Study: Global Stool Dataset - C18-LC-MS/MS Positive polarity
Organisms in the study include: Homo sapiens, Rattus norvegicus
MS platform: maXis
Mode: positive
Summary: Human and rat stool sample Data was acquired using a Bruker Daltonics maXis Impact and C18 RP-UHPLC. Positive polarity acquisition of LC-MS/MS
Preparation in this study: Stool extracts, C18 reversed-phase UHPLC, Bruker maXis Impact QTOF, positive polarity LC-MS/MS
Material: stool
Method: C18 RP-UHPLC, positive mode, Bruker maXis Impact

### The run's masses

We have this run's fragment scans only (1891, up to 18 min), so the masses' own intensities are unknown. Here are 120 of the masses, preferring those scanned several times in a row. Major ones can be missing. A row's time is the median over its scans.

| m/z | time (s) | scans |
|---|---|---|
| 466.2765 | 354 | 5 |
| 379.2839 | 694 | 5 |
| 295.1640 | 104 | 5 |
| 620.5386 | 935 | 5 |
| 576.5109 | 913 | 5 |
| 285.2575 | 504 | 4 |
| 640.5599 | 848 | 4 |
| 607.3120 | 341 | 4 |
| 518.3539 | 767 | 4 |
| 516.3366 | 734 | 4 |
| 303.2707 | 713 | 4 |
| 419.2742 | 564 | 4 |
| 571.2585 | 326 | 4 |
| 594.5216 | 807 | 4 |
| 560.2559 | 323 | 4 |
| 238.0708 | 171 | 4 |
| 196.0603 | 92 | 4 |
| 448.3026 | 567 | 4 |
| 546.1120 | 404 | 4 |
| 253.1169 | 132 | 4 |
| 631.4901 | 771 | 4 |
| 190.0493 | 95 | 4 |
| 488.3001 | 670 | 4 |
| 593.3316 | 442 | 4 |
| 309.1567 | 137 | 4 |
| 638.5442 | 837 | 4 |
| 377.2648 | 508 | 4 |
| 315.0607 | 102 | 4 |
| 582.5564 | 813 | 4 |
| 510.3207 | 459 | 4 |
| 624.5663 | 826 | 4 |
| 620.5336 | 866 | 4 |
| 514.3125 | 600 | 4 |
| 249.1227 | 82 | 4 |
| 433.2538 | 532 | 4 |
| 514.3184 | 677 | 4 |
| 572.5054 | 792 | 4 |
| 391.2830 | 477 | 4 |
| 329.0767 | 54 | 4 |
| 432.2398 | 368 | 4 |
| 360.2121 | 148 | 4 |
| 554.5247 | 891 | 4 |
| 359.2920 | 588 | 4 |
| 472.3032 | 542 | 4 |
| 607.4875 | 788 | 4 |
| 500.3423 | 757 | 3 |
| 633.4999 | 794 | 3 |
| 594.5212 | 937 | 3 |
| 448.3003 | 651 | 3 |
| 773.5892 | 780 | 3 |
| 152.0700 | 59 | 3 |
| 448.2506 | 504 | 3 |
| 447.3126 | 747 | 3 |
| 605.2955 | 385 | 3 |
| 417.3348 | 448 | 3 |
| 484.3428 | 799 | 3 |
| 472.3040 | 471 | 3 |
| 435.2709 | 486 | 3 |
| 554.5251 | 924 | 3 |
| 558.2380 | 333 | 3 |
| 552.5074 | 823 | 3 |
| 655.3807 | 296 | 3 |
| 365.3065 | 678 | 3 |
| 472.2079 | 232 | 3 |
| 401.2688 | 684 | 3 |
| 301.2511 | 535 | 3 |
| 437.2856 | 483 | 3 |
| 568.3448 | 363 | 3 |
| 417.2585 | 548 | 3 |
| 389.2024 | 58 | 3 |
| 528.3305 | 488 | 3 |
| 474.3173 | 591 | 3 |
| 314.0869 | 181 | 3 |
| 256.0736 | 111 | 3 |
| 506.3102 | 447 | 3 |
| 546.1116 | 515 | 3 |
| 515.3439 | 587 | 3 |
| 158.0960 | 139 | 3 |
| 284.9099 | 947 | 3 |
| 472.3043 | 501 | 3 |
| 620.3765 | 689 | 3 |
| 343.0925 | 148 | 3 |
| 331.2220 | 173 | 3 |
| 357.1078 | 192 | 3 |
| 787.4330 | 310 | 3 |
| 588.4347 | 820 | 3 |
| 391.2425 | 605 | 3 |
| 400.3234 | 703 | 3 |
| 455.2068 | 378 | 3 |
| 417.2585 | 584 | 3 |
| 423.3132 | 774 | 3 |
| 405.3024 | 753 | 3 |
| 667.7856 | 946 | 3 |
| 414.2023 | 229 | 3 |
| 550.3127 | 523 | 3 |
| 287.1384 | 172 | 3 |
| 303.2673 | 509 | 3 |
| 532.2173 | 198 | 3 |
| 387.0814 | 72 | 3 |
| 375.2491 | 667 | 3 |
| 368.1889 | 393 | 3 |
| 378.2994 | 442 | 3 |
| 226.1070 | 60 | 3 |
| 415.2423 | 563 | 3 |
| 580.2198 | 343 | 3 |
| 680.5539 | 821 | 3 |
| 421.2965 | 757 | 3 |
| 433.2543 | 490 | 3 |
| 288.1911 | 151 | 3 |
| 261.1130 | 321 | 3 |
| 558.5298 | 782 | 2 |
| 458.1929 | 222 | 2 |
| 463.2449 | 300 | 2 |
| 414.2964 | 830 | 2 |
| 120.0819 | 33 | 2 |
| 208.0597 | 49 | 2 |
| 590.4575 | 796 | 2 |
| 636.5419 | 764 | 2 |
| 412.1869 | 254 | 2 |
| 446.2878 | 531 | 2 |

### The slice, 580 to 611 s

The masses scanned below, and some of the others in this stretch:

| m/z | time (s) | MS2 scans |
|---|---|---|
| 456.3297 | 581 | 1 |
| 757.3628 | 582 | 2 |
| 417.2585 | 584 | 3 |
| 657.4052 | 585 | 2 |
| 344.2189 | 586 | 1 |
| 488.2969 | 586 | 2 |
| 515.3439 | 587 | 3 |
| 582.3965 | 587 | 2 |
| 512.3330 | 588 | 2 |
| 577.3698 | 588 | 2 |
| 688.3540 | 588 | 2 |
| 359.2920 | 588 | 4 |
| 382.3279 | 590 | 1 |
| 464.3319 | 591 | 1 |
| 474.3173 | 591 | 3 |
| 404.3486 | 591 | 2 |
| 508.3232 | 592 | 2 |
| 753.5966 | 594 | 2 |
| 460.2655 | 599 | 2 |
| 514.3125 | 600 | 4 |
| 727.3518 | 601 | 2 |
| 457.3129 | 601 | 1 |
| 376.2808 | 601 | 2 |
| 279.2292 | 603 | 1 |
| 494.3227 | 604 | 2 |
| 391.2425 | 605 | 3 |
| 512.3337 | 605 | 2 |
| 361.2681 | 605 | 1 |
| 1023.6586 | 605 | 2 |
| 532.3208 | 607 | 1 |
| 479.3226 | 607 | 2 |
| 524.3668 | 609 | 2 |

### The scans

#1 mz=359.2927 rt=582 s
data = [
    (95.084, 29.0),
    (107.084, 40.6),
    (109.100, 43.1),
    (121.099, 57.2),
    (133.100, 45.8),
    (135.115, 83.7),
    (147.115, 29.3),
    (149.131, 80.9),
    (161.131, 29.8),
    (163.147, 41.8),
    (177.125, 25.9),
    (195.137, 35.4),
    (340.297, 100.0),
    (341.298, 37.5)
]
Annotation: The ion is C24H39O2+.

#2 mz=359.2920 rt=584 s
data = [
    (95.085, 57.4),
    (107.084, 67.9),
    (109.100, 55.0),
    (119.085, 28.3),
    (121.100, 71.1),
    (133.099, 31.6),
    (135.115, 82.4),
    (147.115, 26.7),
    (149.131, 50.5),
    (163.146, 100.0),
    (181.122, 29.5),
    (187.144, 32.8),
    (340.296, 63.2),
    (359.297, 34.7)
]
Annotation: The ion is C24H39O2+. (p = 1.00). Class: Steroids and steroid derivatives.
Assigned peaks: m/z 359.297 C24H39O2+ precursor | m/z 181.122 C11H17O2+ | m/z 163.146 C12H19+ | m/z 147.115 C11H15+ | m/z 135.115 C10H15+ | m/z 121.100 C9H13+ | m/z 119.085 C9H11+ | m/z 109.100 C8H13+ | m/z 107.084 C8H11+ | m/z 95.085 C7H11+

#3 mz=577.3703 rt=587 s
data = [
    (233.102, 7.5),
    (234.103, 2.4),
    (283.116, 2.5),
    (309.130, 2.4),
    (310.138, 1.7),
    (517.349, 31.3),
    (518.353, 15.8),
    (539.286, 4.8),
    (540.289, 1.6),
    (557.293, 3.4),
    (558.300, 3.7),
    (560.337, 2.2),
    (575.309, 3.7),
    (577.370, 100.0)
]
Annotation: Best ion formula, uncertain: C31H54NaO8+. (p = 0.64).
Assigned peaks: m/z 577.370 C31H54NaO8+ precursor | m/z 518.353 C29H51NaO6+• | m/z 309.130 C14H22NaO6+ | m/z 283.116 C14H19O6+ | m/z 233.102 C10H17O6+

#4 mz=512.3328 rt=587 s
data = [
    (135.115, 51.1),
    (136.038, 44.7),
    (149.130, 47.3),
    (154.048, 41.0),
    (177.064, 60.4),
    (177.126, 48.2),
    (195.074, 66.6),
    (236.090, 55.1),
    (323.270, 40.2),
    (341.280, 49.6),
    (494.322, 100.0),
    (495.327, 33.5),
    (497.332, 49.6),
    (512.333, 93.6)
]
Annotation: Ion C31H46NO5+, likely [M+H]+ of C31H45NO5; structure open. (p = 0.94). Class: Steroids and steroid derivatives.
Assigned peaks: m/z 512.333 C31H46NO5+ precursor | m/z 494.322 C31H44NO4+ loss of H2O | m/z 341.280 C24H37O+ | m/z 323.270 C24H35+ | m/z 236.090 C12H14NO4+ | m/z 177.126 C12H17O+ | m/z 154.048 C7H8NO3+ | m/z 136.038 C7H6NO2+ | m/z 135.115 C10H15+
Candidates for C31H45NO5 [M+H]+, with the chance of each: CC(CCC(=O)Nc1ccc(O)c(C(=O)O)c1)C1CCC2C3CCC4CC(O)CCC4(C)C3CCC12C (in silico) 0.17 | CC(CCC(=O)Nc1ccc(O)c(C(=O)O)c1)C1CCC2C3C(O)CC4CCCCC4(C)C3CCC12C 0.06 | not listed 0.77

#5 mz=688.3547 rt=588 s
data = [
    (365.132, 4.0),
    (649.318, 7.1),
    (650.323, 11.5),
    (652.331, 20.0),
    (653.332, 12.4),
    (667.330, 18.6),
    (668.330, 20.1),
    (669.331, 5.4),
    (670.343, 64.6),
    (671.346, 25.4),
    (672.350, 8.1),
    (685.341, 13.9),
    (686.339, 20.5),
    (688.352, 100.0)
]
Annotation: Formula C40H47F2N3O5 ([M+H]+), rings plus double bonds: 18. No structure assigned.
Assigned peaks: m/z 688.352 C40H48F2N3O5+ precursor | m/z 670.343 C40H46F2N3O4+ loss of H2O | m/z 653.332 C40H46FN2O5+ loss of H2FN | m/z 652.331 C40H44F2N3O3+ loss of 2 H2O

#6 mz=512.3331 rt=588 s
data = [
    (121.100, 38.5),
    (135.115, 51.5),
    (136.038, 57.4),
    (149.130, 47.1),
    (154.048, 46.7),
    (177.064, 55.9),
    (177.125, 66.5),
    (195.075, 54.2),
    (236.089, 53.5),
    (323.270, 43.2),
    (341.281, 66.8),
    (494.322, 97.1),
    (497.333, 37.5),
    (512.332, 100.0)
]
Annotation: Best ion formula, uncertain: C31H46NO5+. This scan alone may not settle the call. (p = 0.88).
Assigned peaks: m/z 512.332 C31H46NO5+ precursor | m/z 494.322 C31H44NO4+ loss of H2O | m/z 341.281 C24H37O+ | m/z 323.270 C24H35+ | m/z 154.048 C7H8NO3+ | m/z 135.115 C10H15+ | m/z 121.100 C9H13+

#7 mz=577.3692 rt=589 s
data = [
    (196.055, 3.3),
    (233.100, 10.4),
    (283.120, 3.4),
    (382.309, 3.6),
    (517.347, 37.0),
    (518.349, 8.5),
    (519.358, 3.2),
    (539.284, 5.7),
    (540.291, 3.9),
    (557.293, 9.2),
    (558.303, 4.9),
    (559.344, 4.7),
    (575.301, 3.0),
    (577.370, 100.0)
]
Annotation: Best ion formula, uncertain: C31H54NaO8+. (p = 0.83).
Assigned peaks: m/z 577.370 C31H54NaO8+ precursor | m/z 517.347 C29H50NaO6+ loss of C2H4O2

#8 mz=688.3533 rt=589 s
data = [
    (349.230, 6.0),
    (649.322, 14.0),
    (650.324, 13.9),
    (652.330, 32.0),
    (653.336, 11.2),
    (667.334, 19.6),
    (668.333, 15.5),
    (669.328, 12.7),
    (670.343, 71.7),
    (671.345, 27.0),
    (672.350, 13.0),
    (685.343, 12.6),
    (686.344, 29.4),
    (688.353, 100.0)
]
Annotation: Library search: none. No formula scored well. Neutral losses: H2O to 670.343, 2 H2O to 652.330.

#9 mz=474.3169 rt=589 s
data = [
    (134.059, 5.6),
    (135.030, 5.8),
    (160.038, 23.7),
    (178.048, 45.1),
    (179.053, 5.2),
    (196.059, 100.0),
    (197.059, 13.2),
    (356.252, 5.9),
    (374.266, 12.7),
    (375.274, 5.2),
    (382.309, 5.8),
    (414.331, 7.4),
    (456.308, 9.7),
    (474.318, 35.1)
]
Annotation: Best ion formula, uncertain: C28H44NO5+. This scan alone may not settle the call. (p = 0.54).
Assigned peaks: m/z 474.318 C28H44NO5+ precursor | m/z 456.308 C28H42NO4+ loss of H2O | m/z 382.309 C26H40NO+ loss of C2H4O4 | m/z 374.266 C23H36NO3+ | m/z 196.059 C9H10NO4+ | m/z 178.048 C9H8NO3+ | m/z 160.038 C9H6NO2+ | m/z 134.059 C8H8NO+

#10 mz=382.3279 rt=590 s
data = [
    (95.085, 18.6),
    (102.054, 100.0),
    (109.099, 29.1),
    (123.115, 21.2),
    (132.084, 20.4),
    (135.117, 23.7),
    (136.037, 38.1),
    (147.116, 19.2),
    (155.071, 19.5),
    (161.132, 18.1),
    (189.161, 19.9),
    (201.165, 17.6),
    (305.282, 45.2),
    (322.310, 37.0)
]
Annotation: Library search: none. No formula scored well. By mass alone: 161.132 C12H17+, 147.116 C11H15+, 135.117 C10H15+, 102.054 C4H8NO2+, 95.085 C7H11+.

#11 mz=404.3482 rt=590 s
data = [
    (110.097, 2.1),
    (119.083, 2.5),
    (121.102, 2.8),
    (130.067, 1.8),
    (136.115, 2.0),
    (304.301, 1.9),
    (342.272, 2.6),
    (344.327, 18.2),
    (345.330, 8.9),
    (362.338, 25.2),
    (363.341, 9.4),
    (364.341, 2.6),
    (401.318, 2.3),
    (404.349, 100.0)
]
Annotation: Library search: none. No formula scored well. Neutral losses: C2H2O to 362.338, C2H4O2 to 344.327.

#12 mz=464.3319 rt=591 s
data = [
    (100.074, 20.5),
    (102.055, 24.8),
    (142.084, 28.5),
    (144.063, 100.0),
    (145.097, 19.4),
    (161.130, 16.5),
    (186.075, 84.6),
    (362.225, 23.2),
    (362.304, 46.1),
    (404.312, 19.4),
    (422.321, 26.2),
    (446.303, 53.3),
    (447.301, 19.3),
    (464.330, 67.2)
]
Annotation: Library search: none. No formula scored well. Neutral losses: C2H2O to 422.321, C2H4O2 to 404.312. By mass alone: 102.055 C4H8NO2+.

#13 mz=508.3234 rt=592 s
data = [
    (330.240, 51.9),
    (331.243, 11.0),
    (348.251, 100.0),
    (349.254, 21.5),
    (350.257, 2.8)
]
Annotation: Best ion formula, uncertain: C28H46NO7+. (p = 0.79).
Assigned peaks: m/z 348.251 C21H34NO3+ | m/z 330.240 C21H32NO2+

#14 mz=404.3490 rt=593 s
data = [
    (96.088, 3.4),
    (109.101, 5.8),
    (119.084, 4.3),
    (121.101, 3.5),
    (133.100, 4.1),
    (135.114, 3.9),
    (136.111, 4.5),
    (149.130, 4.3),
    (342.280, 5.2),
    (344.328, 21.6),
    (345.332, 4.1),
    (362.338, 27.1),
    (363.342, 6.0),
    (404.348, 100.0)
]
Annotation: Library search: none. Ranked ion formulas (unconfirmed): C26H46NO2+ 0.29. Neutral losses: C2H2O to 362.338, C2H4O2 to 344.328. By mass alone: 121.101 C9H13+, 109.101 C8H13+.

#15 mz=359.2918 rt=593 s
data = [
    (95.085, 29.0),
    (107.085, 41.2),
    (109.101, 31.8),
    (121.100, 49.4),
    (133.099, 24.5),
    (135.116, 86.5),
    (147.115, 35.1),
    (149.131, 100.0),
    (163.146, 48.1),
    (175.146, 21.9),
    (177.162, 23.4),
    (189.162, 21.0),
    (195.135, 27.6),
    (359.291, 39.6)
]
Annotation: [M+H-H2O]+ of C24H40O3; a weak lead is Lithocholic acid, CC(CCC(=O)O)C1CCC2C3CCC4CC(O)CCC4(C)C3CCC12C or something close to it. (p = 0.54). Class: Steroids and steroid derivatives.
Assigned peaks: m/z 359.291 C24H39O2+ precursor | m/z 189.162 C14H21+ | m/z 177.162 C13H21+ | m/z 175.146 C13H19+ | m/z 149.131 C11H17+ | m/z 135.116 C10H15+ | m/z 121.100 C9H13+ | m/z 109.101 C8H13+ | m/z 107.085 C8H11+ | m/z 95.085 C7H11+
Candidates for C24H40O3 [M+H-H2O]+, with the chance of each: Lithocholic acid, CC(CCC(=O)O)C1CCC2C3CCC4CC(O)CCC4(C)C3CCC12C 0.42 | CC(CCC(=O)O)C1CCC2C3CCC4CCCC(O)C4(C)C3CCC12C 0.04 | CC(CCC1CCC2C3CCC4CC(O)CCC4(C)C3CCC12C)C(=O)O 0.03 | not listed 0.51

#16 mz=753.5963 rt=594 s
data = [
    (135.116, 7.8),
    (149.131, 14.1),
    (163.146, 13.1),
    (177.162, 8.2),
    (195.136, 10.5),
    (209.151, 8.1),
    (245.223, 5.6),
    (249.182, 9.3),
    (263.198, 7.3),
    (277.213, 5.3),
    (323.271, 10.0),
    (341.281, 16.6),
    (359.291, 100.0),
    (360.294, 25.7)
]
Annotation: The ion is C48H81O6+. (p = 1.00). Class: Steroids and steroid derivatives.
Assigned peaks: m/z 359.291 C24H39O2+ | m/z 341.281 C24H37O+ | m/z 323.271 C24H35+ | m/z 263.198 C17H27O2+ | m/z 249.182 C16H25O2+ | m/z 195.136 C12H19O2+ | m/z 177.162 C13H21+ | m/z 163.146 C12H19+ | m/z 149.131 C11H17+ | m/z 135.116 C10H15+

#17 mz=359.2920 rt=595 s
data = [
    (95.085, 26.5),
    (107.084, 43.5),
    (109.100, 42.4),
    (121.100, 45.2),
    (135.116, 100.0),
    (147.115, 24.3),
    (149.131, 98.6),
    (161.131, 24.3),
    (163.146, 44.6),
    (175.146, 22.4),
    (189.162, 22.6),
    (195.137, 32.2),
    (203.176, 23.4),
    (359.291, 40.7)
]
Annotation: [M+H-H2O]+ of C24H40O3; a weak lead is Lithocholic acid, CC(CCC(=O)O)C1CCC2C3CCC4CC(O)CCC4(C)C3CCC12C or something close to it. (p = 0.54).
Assigned peaks: m/z 359.291 C24H39O2+ precursor | m/z 195.137 C12H19O2+ | m/z 189.162 C14H21+ | m/z 163.146 C12H19+ | m/z 161.131 C12H17+ | m/z 149.131 C11H17+ | m/z 147.115 C11H15+ | m/z 135.116 C10H15+ | m/z 121.100 C9H13+ | m/z 109.100 C8H13+ | m/z 107.084 C8H11+ | m/z 95.085 C7H11+
Candidates for C24H40O3 [M+H-H2O]+, with the chance of each: Lithocholic acid, CC(CCC(=O)O)C1CCC2C3CCC4CC(O)CCC4(C)C3CCC12C 0.42 | CC(CCC(=O)O)C1CCC2C3CCC4CCCC(O)C4(C)C3CCC12C 0.04 | CC(CCC1CCC2C3CCC4CC(O)CCC4(C)C3CCC12C)C(=O)O 0.03 | not listed 0.51

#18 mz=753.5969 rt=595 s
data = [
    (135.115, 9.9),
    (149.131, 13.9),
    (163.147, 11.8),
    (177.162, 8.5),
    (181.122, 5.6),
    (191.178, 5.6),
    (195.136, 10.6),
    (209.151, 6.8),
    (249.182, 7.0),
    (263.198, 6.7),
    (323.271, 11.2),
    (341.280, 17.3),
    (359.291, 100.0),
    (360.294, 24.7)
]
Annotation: The ion is C48H81O6+. (p = 1.00). Class: Steroids and steroid derivatives.
Assigned peaks: m/z 359.291 C24H39O2+ | m/z 341.280 C24H37O+ | m/z 323.271 C24H35+ | m/z 263.198 C17H27O2+ | m/z 195.136 C12H19O2+ | m/z 191.178 C14H23+ | m/z 181.122 C11H17O2+ | m/z 163.147 C12H19+ | m/z 149.131 C11H17+

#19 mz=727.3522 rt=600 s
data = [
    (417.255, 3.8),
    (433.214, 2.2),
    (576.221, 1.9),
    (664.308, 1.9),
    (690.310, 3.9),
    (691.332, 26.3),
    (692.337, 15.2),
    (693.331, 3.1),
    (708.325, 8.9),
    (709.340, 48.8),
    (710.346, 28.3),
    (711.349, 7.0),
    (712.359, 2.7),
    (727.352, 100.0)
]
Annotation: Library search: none. No formula scored well. Neutral losses: H2O to 709.340, 2 H2O to 691.332.

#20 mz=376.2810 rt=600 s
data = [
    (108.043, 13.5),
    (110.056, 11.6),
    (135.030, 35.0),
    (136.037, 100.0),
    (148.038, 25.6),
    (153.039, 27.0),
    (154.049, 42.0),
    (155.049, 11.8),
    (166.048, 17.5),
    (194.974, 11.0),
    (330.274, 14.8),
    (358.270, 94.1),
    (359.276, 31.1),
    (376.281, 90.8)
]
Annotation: Best ion formula, uncertain: C21H39NNaO3+. (p = 0.72).
Assigned peaks: m/z 376.281 C21H39NNaO3+ precursor | m/z 358.270 C21H37NNaO2+ loss of H2O | m/z 330.274 C20H37NNaO+ loss of CH2O2 | m/z 166.048 C6H9NNaO3+ | m/z 136.037 C5H7NNaO2+ | m/z 110.056 C4H9NNaO+ | m/z 108.043 C4H7NNaO+

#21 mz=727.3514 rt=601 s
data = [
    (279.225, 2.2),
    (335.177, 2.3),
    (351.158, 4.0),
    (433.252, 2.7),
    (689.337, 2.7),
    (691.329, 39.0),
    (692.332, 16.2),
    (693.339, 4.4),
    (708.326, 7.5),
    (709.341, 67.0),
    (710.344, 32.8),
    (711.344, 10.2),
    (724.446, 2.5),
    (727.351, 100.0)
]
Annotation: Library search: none. Ranked ion formulas (unconfirmed): C34H56NaO15+ 0.45. Neutral losses: H2O to 709.341, 2 H2O to 691.329.

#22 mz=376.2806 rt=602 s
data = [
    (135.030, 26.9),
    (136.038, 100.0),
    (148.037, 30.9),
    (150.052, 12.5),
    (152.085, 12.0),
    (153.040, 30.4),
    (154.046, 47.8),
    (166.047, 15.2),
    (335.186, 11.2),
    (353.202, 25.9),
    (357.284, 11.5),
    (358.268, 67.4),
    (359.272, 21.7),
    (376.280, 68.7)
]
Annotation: Best ion formula, uncertain: C21H39NNaO3+. This scan alone may not settle the call.

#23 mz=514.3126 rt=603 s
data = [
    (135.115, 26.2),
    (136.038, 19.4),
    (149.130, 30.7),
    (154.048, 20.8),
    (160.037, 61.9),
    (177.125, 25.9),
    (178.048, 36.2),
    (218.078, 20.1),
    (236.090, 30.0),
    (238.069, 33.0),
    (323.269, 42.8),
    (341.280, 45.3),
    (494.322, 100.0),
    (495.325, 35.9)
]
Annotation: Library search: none. No formula scored well.

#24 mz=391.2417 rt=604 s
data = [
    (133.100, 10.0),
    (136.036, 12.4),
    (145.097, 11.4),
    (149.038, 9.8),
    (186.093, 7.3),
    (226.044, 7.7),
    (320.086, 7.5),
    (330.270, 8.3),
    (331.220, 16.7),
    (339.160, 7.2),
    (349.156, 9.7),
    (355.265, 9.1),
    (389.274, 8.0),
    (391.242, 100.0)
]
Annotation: Best ion formula, uncertain: C21H36NaO5+. This scan alone may not settle the call.

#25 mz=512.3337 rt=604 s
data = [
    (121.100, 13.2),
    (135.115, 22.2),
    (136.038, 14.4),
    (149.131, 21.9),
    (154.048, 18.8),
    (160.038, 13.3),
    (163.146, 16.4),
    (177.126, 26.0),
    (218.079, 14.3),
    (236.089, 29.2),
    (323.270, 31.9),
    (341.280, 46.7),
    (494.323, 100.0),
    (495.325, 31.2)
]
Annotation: Ion C31H46NO5+, likely [M+H]+ of C31H45NO5; structure open. (p = 0.98). Class: Steroids and steroid derivatives.
Assigned peaks: m/z 494.323 C31H44NO4+ loss of H2O | m/z 341.280 C24H37O+ | m/z 323.270 C24H35+ | m/z 236.089 C12H14NO4+ | m/z 177.126 C12H17O+ | m/z 163.146 C12H19+ | m/z 160.038 C9H6NO2+ | m/z 154.048 C7H8NO3+ | m/z 136.038 C7H6NO2+ | m/z 135.115 C10H15+ | m/z 121.100 C9H13+
Candidates for C31H45NO5 [M+H]+, with the chance of each: CC(CCC(=O)Nc1ccc(O)c(C(=O)O)c1)C1CCC2C3CCC4CC(O)CCC4(C)C3CCC12C (in silico) 0.20 | CC(CCC(=O)Nc1ccc(O)c(C(=O)O)c1)C1CCC2C3C(O)CC4CCCCC4(C)C3CCC12C 0.05 | not listed 0.75

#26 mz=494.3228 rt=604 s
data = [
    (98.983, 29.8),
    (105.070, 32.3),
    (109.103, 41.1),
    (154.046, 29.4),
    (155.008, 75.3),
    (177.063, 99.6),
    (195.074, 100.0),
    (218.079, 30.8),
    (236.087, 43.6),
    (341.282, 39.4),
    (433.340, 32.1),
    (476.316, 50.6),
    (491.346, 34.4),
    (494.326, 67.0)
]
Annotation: Appears at about the same time as scan 25, and together they fit one molecule, C31H45NO5, as [M+H]+ there and [M+H-H2O]+ here. So this ion is probably C31H44NO4+.

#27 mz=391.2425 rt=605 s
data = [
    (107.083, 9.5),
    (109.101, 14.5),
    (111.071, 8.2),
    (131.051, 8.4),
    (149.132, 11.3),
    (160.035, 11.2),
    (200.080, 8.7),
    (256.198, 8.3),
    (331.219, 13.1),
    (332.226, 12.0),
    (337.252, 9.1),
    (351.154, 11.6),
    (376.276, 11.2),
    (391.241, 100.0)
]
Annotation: Best ion formula, uncertain: C21H36NaO5+. This scan alone may not settle the call.

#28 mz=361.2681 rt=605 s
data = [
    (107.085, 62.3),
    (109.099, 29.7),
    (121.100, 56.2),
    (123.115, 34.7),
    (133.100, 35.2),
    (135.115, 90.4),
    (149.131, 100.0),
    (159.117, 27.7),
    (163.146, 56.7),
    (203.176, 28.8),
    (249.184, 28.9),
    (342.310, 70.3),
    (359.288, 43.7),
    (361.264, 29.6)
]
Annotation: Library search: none. No formula scored well. By mass alone: 159.117 C12H15+, 133.100 C10H13+, 121.100 C9H13+, 107.085 C8H11+.

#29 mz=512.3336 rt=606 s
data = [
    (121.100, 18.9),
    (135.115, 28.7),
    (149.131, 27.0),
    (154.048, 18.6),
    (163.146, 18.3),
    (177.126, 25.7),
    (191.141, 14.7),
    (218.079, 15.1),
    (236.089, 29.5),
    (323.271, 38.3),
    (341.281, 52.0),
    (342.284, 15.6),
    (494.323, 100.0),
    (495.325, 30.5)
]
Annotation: Ion C31H46NO5+, likely [M+H]+ of C31H45NO5; structure open. (p = 0.98). Class: Steroids and steroid derivatives.
Assigned peaks: m/z 494.323 C31H44NO4+ loss of H2O | m/z 341.281 C24H37O+ | m/z 323.271 C24H35+ | m/z 236.089 C12H14NO4+ | m/z 218.079 C12H12NO3+ | m/z 191.141 C13H19O+ | m/z 177.126 C12H17O+ | m/z 163.146 C12H19+ | m/z 149.131 C11H17+ | m/z 135.115 C10H15+ | m/z 121.100 C9H13+
Candidates for C31H45NO5 [M+H]+, with the chance of each: CC(CCC(=O)Nc1ccc(O)c(C(=O)O)c1)C1CCC2C3CCC4CC(O)CCC4(C)C3CCC12C (in silico) 0.20 | CC(CCC(=O)Nc1ccc(O)c(C(=O)O)c1)C1CCC2C3C(O)CC4CCCCC4(C)C3CCC12C 0.05 | not listed 0.75

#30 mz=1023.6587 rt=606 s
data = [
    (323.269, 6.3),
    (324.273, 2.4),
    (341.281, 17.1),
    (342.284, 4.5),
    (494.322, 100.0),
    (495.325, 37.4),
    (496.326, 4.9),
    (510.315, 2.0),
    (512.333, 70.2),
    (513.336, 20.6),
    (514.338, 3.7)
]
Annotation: Elutes with scan 25, and together they fit one molecule, C31H45NO5, as [M+H]+ there and [2M+H]+ here. The ion is then C62H91N2O10+.
Assigned peaks: m/z 512.333 C31H46NO5+ | m/z 494.322 C31H44NO4+ | m/z 341.281 C24H37O+ | m/z 323.269 C19H35N2O2+

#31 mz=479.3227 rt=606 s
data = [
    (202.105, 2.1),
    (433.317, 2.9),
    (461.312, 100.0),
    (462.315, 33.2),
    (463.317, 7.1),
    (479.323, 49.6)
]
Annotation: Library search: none. Ranked ion formulas (unconfirmed): C25H43N4O5+ 0.20. Neutral losses: H2O to 461.312.

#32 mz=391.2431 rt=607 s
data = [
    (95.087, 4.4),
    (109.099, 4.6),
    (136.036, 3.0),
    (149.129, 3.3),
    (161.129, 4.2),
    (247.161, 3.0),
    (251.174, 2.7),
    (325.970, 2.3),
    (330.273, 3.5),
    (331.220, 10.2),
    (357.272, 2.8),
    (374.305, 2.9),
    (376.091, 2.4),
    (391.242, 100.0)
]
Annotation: Best ion formula, uncertain: C21H36NaO5+. This scan alone may not settle the call.

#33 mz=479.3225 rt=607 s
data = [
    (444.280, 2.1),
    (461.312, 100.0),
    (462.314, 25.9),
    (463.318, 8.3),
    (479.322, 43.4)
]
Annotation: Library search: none. Ranked ion formulas (unconfirmed): C24H47O9+ 0.71. The first would be C24H46O9 as [M+H]+. Neutral losses: H2O to 461.312.

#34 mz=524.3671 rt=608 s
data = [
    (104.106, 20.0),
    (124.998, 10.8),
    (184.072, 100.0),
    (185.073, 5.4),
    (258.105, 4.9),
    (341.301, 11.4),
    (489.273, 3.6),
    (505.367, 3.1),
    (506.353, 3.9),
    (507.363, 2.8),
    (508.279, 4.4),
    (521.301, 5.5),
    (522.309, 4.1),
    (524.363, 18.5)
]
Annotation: Level 3: LPC 18:0 | C26H54NO7P | [M+H]+.
Assigned peaks: m/z 524.363 C26H55NO7P+ precursor | m/z 341.301 C21H41O3+ | m/z 184.072 C5H15NO4P+ | m/z 104.106 C5H14NO+

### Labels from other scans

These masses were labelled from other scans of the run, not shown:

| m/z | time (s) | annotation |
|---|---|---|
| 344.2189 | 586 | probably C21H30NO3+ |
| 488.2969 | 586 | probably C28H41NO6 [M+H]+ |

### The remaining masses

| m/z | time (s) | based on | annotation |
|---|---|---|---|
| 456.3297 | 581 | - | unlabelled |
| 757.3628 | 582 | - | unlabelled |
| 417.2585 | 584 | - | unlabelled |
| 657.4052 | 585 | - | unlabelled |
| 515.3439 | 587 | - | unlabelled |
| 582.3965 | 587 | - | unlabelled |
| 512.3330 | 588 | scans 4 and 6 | probably C31H45NO5 [M+H]+ |
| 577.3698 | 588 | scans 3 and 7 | tentatively C31H54NaO8+ |
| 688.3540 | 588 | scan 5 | probably C40H47F2N3O5 [M+H]+ |
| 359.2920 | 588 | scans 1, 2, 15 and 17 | tentatively Lithocholic acid or an isomer, C24H40O3 [M+H-H2O]+ |
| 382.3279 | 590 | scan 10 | unlabelled |
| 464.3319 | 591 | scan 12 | unlabelled |
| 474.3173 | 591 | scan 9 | tentatively C28H44NO5+ |
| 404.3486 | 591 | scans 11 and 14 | unlabelled |
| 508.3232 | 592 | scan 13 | tentatively C28H46NO7+ |
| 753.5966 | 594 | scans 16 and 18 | C48H81O6+ |
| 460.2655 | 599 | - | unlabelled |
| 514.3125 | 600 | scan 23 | unlabelled |
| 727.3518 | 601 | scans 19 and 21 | unlabelled |
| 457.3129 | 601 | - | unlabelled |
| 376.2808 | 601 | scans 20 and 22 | tentatively C21H39NNaO3+ |
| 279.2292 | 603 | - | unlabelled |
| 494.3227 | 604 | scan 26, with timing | probably [M+H-H2O]+ of the molecule that gives 512.3337 (C31H45NO5) |
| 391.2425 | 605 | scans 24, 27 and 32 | tentatively C21H36NaO5+ |
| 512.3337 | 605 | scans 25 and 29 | probably C31H45NO5 [M+H]+ |
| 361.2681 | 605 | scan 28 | unlabelled |
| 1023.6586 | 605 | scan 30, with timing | probably [2M+H]+ of the molecule that gives 512.3337 (C31H45NO5) |
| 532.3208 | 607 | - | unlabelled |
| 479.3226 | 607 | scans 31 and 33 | unlabelled |
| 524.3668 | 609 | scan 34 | LPC 18:0, C26H54NO7P [M+H]+ |

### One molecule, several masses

- At 605 s, 3 masses probably come from one molecule, C31H45NO5: 512.3337 [M+H]+, 494.3227 [M+H-H2O]+ and 1023.6586 [2M+H]+.